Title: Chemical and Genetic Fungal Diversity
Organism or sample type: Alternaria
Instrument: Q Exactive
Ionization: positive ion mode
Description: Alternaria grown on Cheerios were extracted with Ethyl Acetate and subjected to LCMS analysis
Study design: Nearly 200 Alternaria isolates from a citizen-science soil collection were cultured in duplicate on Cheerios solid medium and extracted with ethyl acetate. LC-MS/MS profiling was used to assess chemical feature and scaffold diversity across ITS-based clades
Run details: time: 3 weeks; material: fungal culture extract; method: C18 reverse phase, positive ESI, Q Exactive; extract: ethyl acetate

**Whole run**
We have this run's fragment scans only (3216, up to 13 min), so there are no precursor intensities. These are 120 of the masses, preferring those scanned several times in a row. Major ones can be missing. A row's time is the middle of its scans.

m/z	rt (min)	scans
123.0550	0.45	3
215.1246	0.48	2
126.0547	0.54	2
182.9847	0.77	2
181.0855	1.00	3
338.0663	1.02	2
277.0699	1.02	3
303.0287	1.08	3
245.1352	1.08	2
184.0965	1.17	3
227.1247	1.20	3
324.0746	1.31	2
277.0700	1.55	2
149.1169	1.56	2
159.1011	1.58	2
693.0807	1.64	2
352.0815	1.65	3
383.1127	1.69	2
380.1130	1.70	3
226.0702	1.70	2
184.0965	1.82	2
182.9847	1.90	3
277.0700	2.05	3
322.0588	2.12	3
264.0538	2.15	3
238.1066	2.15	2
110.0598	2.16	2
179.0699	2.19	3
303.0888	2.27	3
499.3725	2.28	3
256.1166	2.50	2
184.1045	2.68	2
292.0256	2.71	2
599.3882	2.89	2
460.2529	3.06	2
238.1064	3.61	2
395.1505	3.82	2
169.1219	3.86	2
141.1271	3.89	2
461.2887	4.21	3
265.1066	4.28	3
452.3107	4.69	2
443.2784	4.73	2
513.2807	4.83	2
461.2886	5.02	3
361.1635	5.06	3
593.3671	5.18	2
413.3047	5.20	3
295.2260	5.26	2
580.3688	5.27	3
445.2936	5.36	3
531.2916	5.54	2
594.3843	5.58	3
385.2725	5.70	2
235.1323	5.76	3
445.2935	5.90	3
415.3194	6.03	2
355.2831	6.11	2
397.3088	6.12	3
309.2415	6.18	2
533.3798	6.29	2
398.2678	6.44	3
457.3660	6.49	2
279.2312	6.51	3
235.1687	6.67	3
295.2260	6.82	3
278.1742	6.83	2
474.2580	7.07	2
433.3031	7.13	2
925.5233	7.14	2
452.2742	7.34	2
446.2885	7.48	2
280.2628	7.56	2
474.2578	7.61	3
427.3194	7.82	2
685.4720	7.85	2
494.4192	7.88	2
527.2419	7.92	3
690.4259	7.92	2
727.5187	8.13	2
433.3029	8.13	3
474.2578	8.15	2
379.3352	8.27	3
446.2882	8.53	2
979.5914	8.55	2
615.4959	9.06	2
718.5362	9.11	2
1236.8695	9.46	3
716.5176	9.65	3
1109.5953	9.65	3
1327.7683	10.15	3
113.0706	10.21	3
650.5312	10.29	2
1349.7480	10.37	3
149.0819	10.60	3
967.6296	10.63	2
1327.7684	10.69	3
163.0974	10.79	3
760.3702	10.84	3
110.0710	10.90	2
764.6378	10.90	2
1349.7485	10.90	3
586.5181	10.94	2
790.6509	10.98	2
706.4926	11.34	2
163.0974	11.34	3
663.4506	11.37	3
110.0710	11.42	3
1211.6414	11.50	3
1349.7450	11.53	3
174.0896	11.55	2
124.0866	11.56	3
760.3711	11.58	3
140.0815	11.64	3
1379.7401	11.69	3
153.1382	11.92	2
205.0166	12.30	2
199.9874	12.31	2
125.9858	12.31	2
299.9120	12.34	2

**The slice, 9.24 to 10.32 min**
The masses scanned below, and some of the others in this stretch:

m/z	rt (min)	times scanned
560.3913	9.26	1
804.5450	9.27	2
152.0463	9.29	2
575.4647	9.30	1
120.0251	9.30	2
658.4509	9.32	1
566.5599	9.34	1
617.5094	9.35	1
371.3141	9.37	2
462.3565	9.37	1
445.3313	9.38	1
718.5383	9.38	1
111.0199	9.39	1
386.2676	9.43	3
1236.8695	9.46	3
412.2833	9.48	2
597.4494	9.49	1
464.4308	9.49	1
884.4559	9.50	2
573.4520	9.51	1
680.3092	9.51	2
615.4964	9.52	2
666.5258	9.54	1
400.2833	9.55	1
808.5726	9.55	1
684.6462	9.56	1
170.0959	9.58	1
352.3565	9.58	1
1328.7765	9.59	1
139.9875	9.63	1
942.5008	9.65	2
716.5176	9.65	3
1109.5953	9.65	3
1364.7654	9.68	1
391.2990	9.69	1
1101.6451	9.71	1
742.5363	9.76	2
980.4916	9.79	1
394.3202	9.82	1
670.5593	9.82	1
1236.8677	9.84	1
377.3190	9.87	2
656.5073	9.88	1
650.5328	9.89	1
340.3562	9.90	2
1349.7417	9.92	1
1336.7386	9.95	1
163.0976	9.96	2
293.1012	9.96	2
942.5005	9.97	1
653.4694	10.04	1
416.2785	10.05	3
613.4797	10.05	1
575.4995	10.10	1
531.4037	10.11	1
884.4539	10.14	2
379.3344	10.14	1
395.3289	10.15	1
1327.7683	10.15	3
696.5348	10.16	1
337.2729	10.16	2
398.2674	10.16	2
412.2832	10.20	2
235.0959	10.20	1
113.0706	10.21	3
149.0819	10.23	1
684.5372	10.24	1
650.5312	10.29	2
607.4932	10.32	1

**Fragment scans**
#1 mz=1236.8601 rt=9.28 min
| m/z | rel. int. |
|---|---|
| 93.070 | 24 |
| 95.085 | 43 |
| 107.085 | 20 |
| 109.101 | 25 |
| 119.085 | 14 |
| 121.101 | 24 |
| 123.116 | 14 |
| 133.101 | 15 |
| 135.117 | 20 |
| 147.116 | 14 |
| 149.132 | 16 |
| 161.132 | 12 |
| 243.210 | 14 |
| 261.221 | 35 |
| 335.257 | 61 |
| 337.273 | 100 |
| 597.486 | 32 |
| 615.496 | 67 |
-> Small ions: 161.132 C12H17+, 149.132 C11H17+, 147.116 C11H15+, 135.117 C10H15+, 133.101 C10H13+, 123.116 C9H15+, 121.101 C9H13+, 119.085 C9H11+, 109.101 C8H13+, 107.085 C8H11+, 95.085 C7H11+, 93.070 C7H9+.

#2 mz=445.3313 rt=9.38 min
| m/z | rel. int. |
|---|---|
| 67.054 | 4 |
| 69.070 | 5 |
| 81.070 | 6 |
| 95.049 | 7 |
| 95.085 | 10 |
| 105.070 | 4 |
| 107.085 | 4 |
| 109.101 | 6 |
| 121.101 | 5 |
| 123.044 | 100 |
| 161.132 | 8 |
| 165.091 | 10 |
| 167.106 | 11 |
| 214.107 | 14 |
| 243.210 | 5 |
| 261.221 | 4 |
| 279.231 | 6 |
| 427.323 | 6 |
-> Ion formula probably C28H45O4+.
Peaks: m/z 279.231 C18H31O2+; m/z 261.221 C18H29O+; m/z 243.210 C18H27+; m/z 167.106 C10H15O2+; m/z 165.091 C10H13O2+; m/z 161.132 C12H17+; m/z 123.044 C7H7O2+; m/z 121.101 C9H13+; m/z 109.101 C8H13+; m/z 107.085 C8H11+; m/z 95.085 C7H11+; m/z 95.049 C6H7O+; m/z 81.070 C6H9+; m/z 69.070 C5H9+; m/z 67.054 C5H7+

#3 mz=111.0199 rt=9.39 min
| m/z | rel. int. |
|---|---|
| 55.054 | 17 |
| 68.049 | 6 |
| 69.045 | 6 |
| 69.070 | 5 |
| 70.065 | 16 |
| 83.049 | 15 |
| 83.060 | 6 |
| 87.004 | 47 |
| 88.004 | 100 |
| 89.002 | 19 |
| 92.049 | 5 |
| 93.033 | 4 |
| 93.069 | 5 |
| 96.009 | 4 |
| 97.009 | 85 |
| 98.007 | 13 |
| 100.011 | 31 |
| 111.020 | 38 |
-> Unassigned.

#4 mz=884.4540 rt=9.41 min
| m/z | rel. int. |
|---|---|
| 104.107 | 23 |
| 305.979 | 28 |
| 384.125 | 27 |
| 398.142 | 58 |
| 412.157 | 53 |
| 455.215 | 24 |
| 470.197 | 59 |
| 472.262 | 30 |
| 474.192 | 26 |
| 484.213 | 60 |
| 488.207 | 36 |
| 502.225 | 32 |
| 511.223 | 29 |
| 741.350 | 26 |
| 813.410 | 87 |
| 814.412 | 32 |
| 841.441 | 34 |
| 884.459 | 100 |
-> Small ions: 104.107 C5H14NO+. Often a marker: 104.107 (choline); isomers are possible.

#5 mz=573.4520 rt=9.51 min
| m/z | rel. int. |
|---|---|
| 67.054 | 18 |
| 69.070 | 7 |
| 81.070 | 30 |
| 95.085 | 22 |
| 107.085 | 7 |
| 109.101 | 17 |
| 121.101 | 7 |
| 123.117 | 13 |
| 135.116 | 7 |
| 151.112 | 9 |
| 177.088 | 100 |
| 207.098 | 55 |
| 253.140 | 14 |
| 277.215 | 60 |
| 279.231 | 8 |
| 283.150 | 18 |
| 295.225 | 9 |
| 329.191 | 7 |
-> Small ions: 151.112 C10H15O+, 135.116 C10H15+, 123.117 C9H15+, 121.101 C9H13+, 109.101 C8H13+, 107.085 C8H11+, 95.085 C7H11+, 81.070 C6H9+, 69.070 C5H9+, 67.054 C5H7+.

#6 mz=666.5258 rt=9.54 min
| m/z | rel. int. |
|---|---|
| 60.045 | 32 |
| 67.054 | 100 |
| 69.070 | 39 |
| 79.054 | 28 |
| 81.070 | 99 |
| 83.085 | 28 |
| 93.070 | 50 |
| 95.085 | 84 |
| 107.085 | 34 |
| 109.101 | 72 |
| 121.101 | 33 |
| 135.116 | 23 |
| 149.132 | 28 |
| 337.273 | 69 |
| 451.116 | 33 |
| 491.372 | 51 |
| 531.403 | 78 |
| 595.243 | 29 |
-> Ion formula probably C39H72NO7+. This ion alone may not settle the call.
Peaks: m/z 491.372 C30H51O5+; m/z 337.273 C21H37O3+; m/z 149.132 C11H17+; m/z 135.116 C10H15+; m/z 121.101 C9H13+; m/z 109.101 C8H13+; m/z 107.085 C8H11+; m/z 95.085 C7H11+; m/z 93.070 C7H9+; m/z 83.085 C6H11+; m/z 81.070 C6H9+; m/z 79.054 C6H7+; m/z 69.070 C5H9+; m/z 67.054 C5H7+

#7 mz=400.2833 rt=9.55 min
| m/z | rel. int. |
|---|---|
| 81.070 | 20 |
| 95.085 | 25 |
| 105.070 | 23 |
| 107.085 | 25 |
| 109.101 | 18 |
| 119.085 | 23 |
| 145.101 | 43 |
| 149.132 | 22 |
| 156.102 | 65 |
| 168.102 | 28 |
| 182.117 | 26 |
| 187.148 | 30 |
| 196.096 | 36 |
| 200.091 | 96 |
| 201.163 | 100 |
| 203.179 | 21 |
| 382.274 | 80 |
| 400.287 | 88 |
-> Small ions: 156.102 C8H14NO2+, 149.132 C11H17+, 145.101 C11H13+, 119.085 C9H11+, 109.101 C8H13+, 107.085 C8H11+, 105.070 C8H9+, 95.085 C7H11+, 81.070 C6H9+.

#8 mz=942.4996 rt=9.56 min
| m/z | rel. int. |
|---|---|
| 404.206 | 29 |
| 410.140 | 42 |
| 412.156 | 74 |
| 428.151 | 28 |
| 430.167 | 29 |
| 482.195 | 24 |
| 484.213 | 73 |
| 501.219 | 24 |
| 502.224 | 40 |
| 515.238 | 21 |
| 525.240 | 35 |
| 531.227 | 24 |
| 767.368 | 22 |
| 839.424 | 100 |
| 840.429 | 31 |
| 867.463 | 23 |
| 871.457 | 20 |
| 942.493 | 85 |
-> Unknown.

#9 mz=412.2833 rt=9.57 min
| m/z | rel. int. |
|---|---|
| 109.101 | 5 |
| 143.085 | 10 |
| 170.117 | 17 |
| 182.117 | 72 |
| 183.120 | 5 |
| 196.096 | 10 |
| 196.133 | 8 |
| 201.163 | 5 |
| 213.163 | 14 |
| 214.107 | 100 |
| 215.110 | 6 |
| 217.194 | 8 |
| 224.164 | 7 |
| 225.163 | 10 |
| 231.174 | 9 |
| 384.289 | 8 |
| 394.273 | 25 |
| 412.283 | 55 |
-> Composition C26H38NO3+; not identified further. Class: Prenol lipids.
Peaks: m/z 412.283 C26H38NO3+ precursor; m/z 394.273 C26H36NO2+ (H2O lost); m/z 384.289 C25H38NO2+ (CO lost); m/z 231.174 C16H23O+; m/z 225.163 C17H21+; m/z 224.164 C13H22NO2+; m/z 217.194 C16H25+; m/z 213.163 C16H21+; m/z 201.163 C15H21+; m/z 196.133 C11H18NO2+; m/z 196.096 C10H14NO3+; m/z 182.117 C10H16NO2+; m/z 170.117 C9H16NO2+; m/z 143.085 C11H11+; m/z 109.101 C8H13+

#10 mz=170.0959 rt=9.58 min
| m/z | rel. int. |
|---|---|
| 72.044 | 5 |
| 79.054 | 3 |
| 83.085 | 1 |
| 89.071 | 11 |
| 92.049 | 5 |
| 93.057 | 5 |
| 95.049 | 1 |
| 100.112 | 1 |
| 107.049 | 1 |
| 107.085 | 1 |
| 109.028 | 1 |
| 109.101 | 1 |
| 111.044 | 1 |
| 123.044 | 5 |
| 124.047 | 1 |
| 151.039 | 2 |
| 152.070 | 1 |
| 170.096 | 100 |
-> Composition C12H12N+; not identified further. A better scan would help confirm this.

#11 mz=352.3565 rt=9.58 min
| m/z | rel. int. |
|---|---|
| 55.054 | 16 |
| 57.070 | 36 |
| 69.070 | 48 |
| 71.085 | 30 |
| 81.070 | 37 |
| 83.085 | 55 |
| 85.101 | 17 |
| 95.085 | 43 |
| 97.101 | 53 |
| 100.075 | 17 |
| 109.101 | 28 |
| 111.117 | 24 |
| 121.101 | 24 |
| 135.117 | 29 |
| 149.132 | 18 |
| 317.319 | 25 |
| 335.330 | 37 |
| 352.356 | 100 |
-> Likely formula C23H45NO ([M+H]+, ion C23H46NO+). Class: Fatty Acyls.
Peaks: m/z 352.356 C23H46NO+ precursor; m/z 335.330 C23H43O+ (NH3 lost); m/z 317.319 C23H41+ (H2O + NH3 lost); m/z 149.132 C11H17+; m/z 135.117 C10H15+; m/z 121.101 C9H13+; m/z 111.117 C8H15+; m/z 109.101 C8H13+; m/z 100.075 C5H10NO+; m/z 97.101 C7H13+; m/z 95.085 C7H11+; m/z 85.101 C6H13+; m/z 83.085 C6H11+; m/z 81.070 C6H9+; m/z 71.085 C5H11+; m/z 69.070 C5H9+; m/z 57.070 C4H9+; m/z 55.054 C4H7+

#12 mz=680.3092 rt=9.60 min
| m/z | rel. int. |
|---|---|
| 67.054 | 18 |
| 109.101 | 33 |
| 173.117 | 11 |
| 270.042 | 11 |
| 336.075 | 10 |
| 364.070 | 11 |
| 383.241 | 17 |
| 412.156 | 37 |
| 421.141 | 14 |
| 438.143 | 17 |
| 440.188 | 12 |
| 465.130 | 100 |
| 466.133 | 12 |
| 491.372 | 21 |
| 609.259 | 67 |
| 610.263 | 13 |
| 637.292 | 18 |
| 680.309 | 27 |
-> Small ions: 173.117 C9H17O3+, 109.101 C8H13+, 67.054 C5H7+.

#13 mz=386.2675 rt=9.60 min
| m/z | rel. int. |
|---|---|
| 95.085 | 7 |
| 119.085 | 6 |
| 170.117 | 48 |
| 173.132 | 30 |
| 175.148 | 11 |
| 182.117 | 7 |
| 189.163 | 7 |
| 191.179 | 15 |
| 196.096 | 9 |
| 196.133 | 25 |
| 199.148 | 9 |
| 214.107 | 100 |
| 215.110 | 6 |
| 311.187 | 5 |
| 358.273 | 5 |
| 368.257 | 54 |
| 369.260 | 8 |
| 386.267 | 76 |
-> Likely formula C24H35NO3 ([M+H]+, ion C24H36NO3+).
Peaks: m/z 386.267 C24H36NO3+ precursor; m/z 368.257 C24H34NO2+ (H2O lost); m/z 358.273 C23H36NO2+ (CO lost); m/z 199.148 C15H19+; m/z 196.133 C11H18NO2+; m/z 196.096 C10H14NO3+; m/z 191.179 C14H23+; m/z 189.163 C14H21+; m/z 182.117 C10H16NO2+; m/z 175.148 C13H19+; m/z 173.132 C13H17+; m/z 170.117 C9H16NO2+; m/z 119.085 C9H11+; m/z 95.085 C7H11+

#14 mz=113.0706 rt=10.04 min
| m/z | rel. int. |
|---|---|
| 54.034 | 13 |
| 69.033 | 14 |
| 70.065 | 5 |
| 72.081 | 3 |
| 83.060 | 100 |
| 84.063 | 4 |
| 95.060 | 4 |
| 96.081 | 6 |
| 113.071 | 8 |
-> Composition C5H9N2O+; not identified further.
Peaks: m/z 113.071 C5H9N2O+ precursor; m/z 83.060 C4H7N2+ (CH2O lost); m/z 70.065 C4H8N+ (HNCO lost); m/z 69.033 C4H5O+ (CH4N2 lost); m/z 54.034 C3H4N+ (C2H5NO lost)

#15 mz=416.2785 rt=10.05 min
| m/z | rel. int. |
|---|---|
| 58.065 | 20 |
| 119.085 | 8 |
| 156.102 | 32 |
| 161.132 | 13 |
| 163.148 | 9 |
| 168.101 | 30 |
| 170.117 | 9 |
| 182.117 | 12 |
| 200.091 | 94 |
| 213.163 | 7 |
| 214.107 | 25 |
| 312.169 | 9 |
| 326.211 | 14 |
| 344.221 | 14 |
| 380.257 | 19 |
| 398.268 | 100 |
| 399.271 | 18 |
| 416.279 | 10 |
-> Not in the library, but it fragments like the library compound (CCC(C)c1c(O)c(C(=O)C2C3C(C)CC(C)CC3C=CC2C2(C)OC2C)c(O)n1C) offset by -14.0157 = -CH2. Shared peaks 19, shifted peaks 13. Formula C25H37NO4, [M+H]+. Most simply one CH2 fewer (demethylated form or lower homolog), position undetermined. The scaffold is a hypothesis.
Peaks: m/z 416.279 C25H38NO4+ precursor; m/z 398.268 C25H36NO3+ (H2O lost); m/z 380.257 C25H34NO2+ (2 H2O lost); m/z 344.221 C21H30NO3+ (C4H8O lost); m/z 326.211 C21H28NO2+ (C4H10O2 lost); m/z 214.107 C10H16NO4+; m/z 213.163 C16H21+; m/z 200.091 C9H14NO4+; m/z 182.117 C10H16NO2+; m/z 170.117 C9H16NO2+; m/z 168.101 C9H14NO2+; m/z 163.148 C12H19+; m/z 161.132 C12H17+; m/z 156.102 C8H14NO2+; m/z 119.085 C9H11+

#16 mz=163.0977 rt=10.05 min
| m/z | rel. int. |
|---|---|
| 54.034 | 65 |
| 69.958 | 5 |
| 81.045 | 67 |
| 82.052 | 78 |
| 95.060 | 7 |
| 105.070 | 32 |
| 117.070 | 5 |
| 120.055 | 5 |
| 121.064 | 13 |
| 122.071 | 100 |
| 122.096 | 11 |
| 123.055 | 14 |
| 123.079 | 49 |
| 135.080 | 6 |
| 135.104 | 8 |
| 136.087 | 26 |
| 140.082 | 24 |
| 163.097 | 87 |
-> Composition C8H11N4+; not identified further.
Peaks: m/z 163.097 C8H11N4+ precursor; m/z 136.087 C7H10N3+ (HCN lost); m/z 123.079 C6H9N3+•; m/z 122.071 C6H8N3+ (C2H3N lost); m/z 121.064 C6H7N3+•; m/z 120.055 C6H6N3+ (C2H5N lost); m/z 95.060 C5H7N2+ (C3H4N2 lost); m/z 81.045 C4H5N2+ (C4H6N2 lost); m/z 54.034 C3H4N+

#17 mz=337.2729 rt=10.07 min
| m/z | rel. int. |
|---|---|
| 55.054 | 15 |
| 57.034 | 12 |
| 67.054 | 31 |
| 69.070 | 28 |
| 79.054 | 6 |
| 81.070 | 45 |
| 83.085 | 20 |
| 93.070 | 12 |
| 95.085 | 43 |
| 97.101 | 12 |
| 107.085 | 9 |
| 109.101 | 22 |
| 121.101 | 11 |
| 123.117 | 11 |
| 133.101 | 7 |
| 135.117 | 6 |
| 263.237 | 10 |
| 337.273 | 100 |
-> Composition C21H37O3+; not identified further.
Peaks: m/z 337.273 C21H37O3+ precursor; m/z 263.237 C18H31O+ (C3H6O2 lost); m/z 135.117 C10H15+; m/z 133.101 C10H13+; m/z 123.117 C9H15+; m/z 121.101 C9H13+; m/z 109.101 C8H13+; m/z 107.085 C8H11+; m/z 97.101 C7H13+; m/z 95.085 C7H11+; m/z 93.070 C7H9+; m/z 83.085 C6H11+; m/z 81.070 C6H9+; m/z 79.054 C6H7+; m/z 69.070 C5H9+; m/z 67.054 C5H7+; m/z 57.034 C3H5O+; m/z 55.054 C4H7+

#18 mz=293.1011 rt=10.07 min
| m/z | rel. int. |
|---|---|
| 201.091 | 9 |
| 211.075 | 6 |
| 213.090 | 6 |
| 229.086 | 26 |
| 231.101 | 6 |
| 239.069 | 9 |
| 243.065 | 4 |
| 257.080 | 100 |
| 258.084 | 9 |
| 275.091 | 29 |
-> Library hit: Altenuene; C15H16O6; [M+H]+; COc1cc(O)c2c(c1)C1=CC(O)C(O)CC1(C)OC2=O. A positional isomer or stereoisomer could give the same spectrum. Belongs to Benzopyrans.
Peaks: m/z 275.091 C15H15O5+ (H2O lost); m/z 257.080 C15H13O4+ (2 H2O lost); m/z 239.069 C15H11O3+ (3 H2O lost); m/z 231.101 C14H15O3+ (CH2O3 lost); m/z 229.086 C14H13O3+ (CH2O2 + H2O lost); m/z 213.090 C14H13O2+ (CH4O4 lost); m/z 211.075 C14H11O2+; m/z 201.091 C13H13O2+ (C2H4O4 lost)

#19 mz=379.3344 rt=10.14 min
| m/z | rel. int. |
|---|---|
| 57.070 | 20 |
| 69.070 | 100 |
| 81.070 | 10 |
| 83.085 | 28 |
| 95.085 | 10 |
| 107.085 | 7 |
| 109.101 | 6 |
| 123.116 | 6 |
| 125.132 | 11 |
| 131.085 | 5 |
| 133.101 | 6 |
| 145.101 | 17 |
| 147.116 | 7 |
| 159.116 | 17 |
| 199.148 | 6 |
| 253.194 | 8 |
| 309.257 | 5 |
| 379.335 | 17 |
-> Composition C28H43+; not identified further. Class: Steroids and steroid derivatives.
Possible structures (probability): Ergosterol, CC(C)C(C)C=CC(C)C1CCC2C3=CC=C4CC(O)CCC4(C)C3CCC21C as [M+H-H2O]+ 26%; CC(C)C(C)C=CC(C)C1CCC2C3C(O)C=C4CC(O)CCC4(C)C3CCC12C as [M+H-2H2O]+ 8%; CC1=C(C=CC2=CCCC3(C)C2CCC3C(C)C=CC(C)C(C)C)CC(O)CC1 as [M+H-H2O]+ 4%; ergosta-7,22-diene-3beta,6beta-diol, CC(C)C(C)C=CC(C)C1CCC2C3=CC(O)C4CC(O)CCC4(C)C3CCC21C as [M+H-2H2O]+ 3%; something else 59%
Peaks: m/z 379.335 C28H43+ precursor; m/z 309.257 C23H33+ (C5H10 lost); m/z 253.194 C19H25+; m/z 199.148 C15H19+; m/z 159.116 C12H15+; m/z 147.116 C11H15+; m/z 145.101 C11H13+; m/z 133.101 C10H13+; m/z 131.085 C10H11+; m/z 125.132 C9H17+; m/z 123.116 C9H15+; m/z 109.101 C8H13+; m/z 107.085 C8H11+; m/z 95.085 C7H11+; m/z 83.085 C6H11+; m/z 81.070 C6H9+; m/z 69.070 C5H9+; m/z 57.070 C4H9+

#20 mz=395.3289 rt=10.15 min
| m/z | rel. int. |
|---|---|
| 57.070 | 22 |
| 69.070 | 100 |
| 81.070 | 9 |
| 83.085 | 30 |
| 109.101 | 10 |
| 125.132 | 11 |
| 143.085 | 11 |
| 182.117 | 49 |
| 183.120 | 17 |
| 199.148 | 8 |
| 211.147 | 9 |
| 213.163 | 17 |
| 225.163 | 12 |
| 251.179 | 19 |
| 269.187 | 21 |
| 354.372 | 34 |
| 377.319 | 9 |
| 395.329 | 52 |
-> Composition C28H43O+; not identified further. Class: Steroids and steroid derivatives.
Peaks: m/z 395.329 C28H43O+ precursor; m/z 377.319 C28H41+ (H2O lost); m/z 251.179 C19H23+; m/z 225.163 C17H21+; m/z 213.163 C16H21+; m/z 211.147 C16H19+; m/z 199.148 C15H19+; m/z 143.085 C11H11+; m/z 125.132 C9H17+; m/z 109.101 C8H13+; m/z 83.085 C6H11+; m/z 81.070 C6H9+; m/z 69.070 C5H9+; m/z 57.070 C4H9+

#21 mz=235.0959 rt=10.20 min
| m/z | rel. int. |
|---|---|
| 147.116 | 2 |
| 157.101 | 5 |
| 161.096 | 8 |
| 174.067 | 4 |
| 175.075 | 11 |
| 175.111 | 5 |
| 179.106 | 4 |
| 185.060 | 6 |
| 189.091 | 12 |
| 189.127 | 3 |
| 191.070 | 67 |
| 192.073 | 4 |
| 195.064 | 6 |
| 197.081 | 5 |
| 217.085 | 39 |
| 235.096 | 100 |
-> Composition C13H15O4+; not identified further.
Peaks: m/z 235.096 C13H15O4+ precursor; m/z 217.085 C13H13O3+ (H2O lost); m/z 197.081 C10H13O4+ (C3H2 lost); m/z 195.064 C10H11O4+ (C3H4 lost); m/z 191.070 C11H11O3+ (C2H4O lost); m/z 189.091 C12H13O2+ (CH2O2 lost); m/z 185.060 C12H9O2+; m/z 179.106 C11H15O2+ (C2O2 lost); m/z 175.075 C11H11O2+ (C2H4O2 lost); m/z 161.096 C11H13O+ (C2H2O3 lost); m/z 157.101 C12H13+ (CH2O4 lost)

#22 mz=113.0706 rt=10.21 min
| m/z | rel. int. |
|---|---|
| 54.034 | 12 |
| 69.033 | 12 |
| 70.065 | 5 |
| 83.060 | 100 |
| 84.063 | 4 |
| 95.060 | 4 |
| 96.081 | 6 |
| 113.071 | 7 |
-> Composition C5H9N2O+; not identified further.
Peaks: m/z 113.071 C5H9N2O+ precursor; m/z 83.060 C4H7N2+ (CH2O lost); m/z 70.065 C4H8N+ (HNCO lost); m/z 69.033 C4H5O+ (CH4N2 lost); m/z 54.034 C3H4N+ (C2H5NO lost)

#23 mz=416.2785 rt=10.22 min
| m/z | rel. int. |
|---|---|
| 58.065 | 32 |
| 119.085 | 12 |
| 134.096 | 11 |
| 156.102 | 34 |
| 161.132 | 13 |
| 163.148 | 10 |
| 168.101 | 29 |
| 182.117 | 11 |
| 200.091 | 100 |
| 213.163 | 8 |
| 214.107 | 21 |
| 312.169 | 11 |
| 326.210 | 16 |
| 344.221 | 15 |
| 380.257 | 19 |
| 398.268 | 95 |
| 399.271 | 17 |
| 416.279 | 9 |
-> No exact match. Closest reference: a known compound, CCC(C)c1c(O)c(C(=O)C2C3C(C)CC(C)CC3C=CC2C2(C)OC2C)c(O)n1C ([M+H]+ 430.2952), shifted by -14.0157 (-CH2). (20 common, 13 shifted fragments) That gives C25H37NO4 ([M+H]+). Suggests one CH2 fewer (demethylated form or lower homolog). Treat the relationship as a lead only.
Peaks: m/z 416.279 C25H38NO4+ precursor; m/z 398.268 C25H36NO3+ (H2O lost); m/z 380.257 C25H34NO2+ (2 H2O lost); m/z 344.221 C21H30NO3+ (C4H8O lost); m/z 326.210 C21H28NO2+ (C4H10O2 lost); m/z 214.107 C10H16NO4+; m/z 213.163 C16H21+; m/z 200.091 C9H14NO4+; m/z 182.117 C10H16NO2+; m/z 168.101 C9H14NO2+; m/z 163.148 C12H19+; m/z 161.132 C12H17+; m/z 156.102 C8H14NO2+; m/z 119.085 C9H11+

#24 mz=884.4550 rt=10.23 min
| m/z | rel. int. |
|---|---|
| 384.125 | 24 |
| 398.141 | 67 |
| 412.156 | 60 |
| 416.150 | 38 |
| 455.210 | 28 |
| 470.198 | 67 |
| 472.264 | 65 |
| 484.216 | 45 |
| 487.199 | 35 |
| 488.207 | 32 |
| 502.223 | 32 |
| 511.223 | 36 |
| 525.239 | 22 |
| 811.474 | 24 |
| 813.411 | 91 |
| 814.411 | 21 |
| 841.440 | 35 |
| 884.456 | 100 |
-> Unassigned.

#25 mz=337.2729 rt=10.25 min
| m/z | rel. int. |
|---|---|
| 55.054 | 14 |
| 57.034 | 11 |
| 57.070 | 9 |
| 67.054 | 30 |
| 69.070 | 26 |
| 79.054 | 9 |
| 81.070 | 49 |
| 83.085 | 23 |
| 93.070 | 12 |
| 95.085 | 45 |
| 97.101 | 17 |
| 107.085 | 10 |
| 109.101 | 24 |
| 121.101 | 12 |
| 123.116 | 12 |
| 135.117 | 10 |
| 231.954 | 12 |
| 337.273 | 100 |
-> Composition C21H37O3+; not identified further.
Peaks: m/z 337.273 C21H37O3+ precursor; m/z 135.117 C10H15+; m/z 123.116 C9H15+; m/z 121.101 C9H13+; m/z 109.101 C8H13+; m/z 107.085 C8H11+; m/z 97.101 C7H13+; m/z 95.085 C7H11+; m/z 93.070 C7H9+; m/z 83.085 C6H11+; m/z 81.070 C6H9+; m/z 79.054 C6H7+; m/z 69.070 C5H9+; m/z 67.054 C5H7+; m/z 57.070 C4H9+; m/z 57.034 C3H5O+; m/z 55.054 C4H7+

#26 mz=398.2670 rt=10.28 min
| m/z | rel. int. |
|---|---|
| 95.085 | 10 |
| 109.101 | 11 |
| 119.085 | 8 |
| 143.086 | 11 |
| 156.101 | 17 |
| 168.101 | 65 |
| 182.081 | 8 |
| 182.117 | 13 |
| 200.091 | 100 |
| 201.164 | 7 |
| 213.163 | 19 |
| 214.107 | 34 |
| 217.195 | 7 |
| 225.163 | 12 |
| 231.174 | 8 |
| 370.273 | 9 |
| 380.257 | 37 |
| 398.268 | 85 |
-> Ion formula probably C25H36NO3+.
Possible structures (probability): CC1CC(C)C2C(C=CC(C3(C)OC3C)C2C(=O)C2=C(O)C(C(C)C)N(C)C2=O)C1 as [M+H-H2O]+ 14%; CC=C(C)C1C(C)=CC2C=CCC(C)C2C1C(O)=C1C(=O)C(C(C)C)N(C)C1=O as [M+H]+ (in silico) 4%; something else 82%
Peaks: m/z 398.268 C25H36NO3+ precursor; m/z 380.257 C25H34NO2+ (H2O lost); m/z 370.273 C24H36NO2+ (CO lost); m/z 231.174 C16H23O+; m/z 225.163 C17H21+; m/z 217.195 C16H25+; m/z 213.163 C16H21+; m/z 201.164 C15H21+; m/z 182.117 C10H16NO2+; m/z 182.081 C9H12NO3+; m/z 168.101 C9H14NO2+; m/z 156.101 C8H14NO2+; m/z 143.086 C11H11+; m/z 119.085 C9H11+; m/z 109.101 C8H13+; m/z 95.085 C7H11+

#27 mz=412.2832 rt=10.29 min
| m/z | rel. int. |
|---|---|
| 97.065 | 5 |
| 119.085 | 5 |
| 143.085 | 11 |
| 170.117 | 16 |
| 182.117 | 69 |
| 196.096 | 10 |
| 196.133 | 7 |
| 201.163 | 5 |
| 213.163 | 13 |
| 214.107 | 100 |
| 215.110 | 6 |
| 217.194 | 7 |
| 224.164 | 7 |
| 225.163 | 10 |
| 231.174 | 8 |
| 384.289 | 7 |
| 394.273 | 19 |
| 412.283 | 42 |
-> Composition C26H38NO3+; not identified further. Class: Prenol lipids.
Peaks: m/z 412.283 C26H38NO3+ precursor; m/z 394.273 C26H36NO2+ (H2O lost); m/z 384.289 C25H38NO2+ (CO lost); m/z 231.174 C16H23O+; m/z 225.163 C17H21+; m/z 224.164 C13H22NO2+; m/z 217.194 C16H25+; m/z 213.163 C16H21+; m/z 201.163 C15H21+; m/z 196.133 C11H18NO2+; m/z 196.096 C10H14NO3+; m/z 182.117 C10H16NO2+; m/z 170.117 C9H16NO2+; m/z 143.085 C11H11+; m/z 119.085 C9H11+; m/z 97.065 C6H9O+

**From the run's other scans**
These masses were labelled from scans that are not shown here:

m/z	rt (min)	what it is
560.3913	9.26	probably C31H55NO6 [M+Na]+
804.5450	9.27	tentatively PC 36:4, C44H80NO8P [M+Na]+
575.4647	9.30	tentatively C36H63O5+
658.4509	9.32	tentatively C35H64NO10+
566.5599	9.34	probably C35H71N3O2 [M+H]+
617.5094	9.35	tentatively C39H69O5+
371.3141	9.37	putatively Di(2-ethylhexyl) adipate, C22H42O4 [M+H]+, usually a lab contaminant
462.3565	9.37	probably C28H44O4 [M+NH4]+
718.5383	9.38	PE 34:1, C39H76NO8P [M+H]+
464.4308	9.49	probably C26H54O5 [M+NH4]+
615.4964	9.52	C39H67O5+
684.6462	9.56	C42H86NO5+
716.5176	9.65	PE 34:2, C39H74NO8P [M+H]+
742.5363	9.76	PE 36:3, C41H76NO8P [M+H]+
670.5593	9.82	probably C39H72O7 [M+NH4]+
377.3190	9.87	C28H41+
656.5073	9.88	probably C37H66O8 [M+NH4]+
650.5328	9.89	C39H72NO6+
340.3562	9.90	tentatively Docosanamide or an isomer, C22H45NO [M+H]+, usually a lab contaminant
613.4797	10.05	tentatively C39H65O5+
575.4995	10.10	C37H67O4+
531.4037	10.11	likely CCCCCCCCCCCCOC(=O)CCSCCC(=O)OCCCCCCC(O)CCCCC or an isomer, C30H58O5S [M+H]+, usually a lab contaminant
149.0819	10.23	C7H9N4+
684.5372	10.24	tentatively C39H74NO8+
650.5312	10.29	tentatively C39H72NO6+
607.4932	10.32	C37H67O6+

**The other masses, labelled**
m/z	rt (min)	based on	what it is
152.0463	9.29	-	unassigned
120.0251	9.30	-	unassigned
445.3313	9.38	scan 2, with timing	probably [M+H]+ of the molecule that gives 462.3565 (C28H44O4)
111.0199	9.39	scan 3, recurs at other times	unassigned (perhaps background, or a peak's tail)
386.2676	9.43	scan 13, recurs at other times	probably C24H35NO3 [M+H]+ (perhaps background, or a peak's tail)
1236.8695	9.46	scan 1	unassigned
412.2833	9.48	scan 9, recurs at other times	C26H38NO3+ (perhaps background, or a peak's tail)
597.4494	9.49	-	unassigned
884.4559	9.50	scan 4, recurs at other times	unassigned (perhaps background, or a peak's tail)
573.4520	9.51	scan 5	unassigned
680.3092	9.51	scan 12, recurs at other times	unassigned (perhaps background, or a peak's tail)
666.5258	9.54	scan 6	tentatively C39H72NO7+
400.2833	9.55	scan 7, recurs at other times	unassigned (perhaps background, or a peak's tail)
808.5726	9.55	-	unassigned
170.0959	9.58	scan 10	probably C12H12N+
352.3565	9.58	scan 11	probably C23H45NO [M+H]+
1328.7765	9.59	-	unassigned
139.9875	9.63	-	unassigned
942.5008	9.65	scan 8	unassigned
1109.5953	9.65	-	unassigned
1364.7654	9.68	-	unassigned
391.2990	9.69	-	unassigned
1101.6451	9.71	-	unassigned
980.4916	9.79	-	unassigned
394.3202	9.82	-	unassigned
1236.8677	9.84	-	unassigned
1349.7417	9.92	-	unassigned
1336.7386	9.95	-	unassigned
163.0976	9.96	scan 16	C8H11N4+
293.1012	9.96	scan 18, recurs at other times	putatively Altenuene, C15H16O6 [M+H]+ (perhaps background, or a peak's tail)
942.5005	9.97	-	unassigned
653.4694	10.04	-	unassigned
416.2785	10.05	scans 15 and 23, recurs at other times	probably C25H37NO4 [M+H]+ (perhaps background, or a peak's tail)
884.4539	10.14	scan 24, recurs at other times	unassigned (perhaps background, or a peak's tail)
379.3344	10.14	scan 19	C28H43+
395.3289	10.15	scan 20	C28H43O+
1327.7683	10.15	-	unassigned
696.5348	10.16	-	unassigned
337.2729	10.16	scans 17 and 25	C21H37O3+
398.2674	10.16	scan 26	tentatively C25H36NO3+
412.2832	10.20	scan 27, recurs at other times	C26H38NO3+ (perhaps background, or a peak's tail)
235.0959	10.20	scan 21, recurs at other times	C13H15O4+ (perhaps background, or a peak's tail)
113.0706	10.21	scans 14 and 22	C5H9N2O+

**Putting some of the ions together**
- At 9.37 min, 2 masses probably come from one molecule, C28H44O4: 462.3565 [M+NH4]+ and 445.3313 [M+H]+.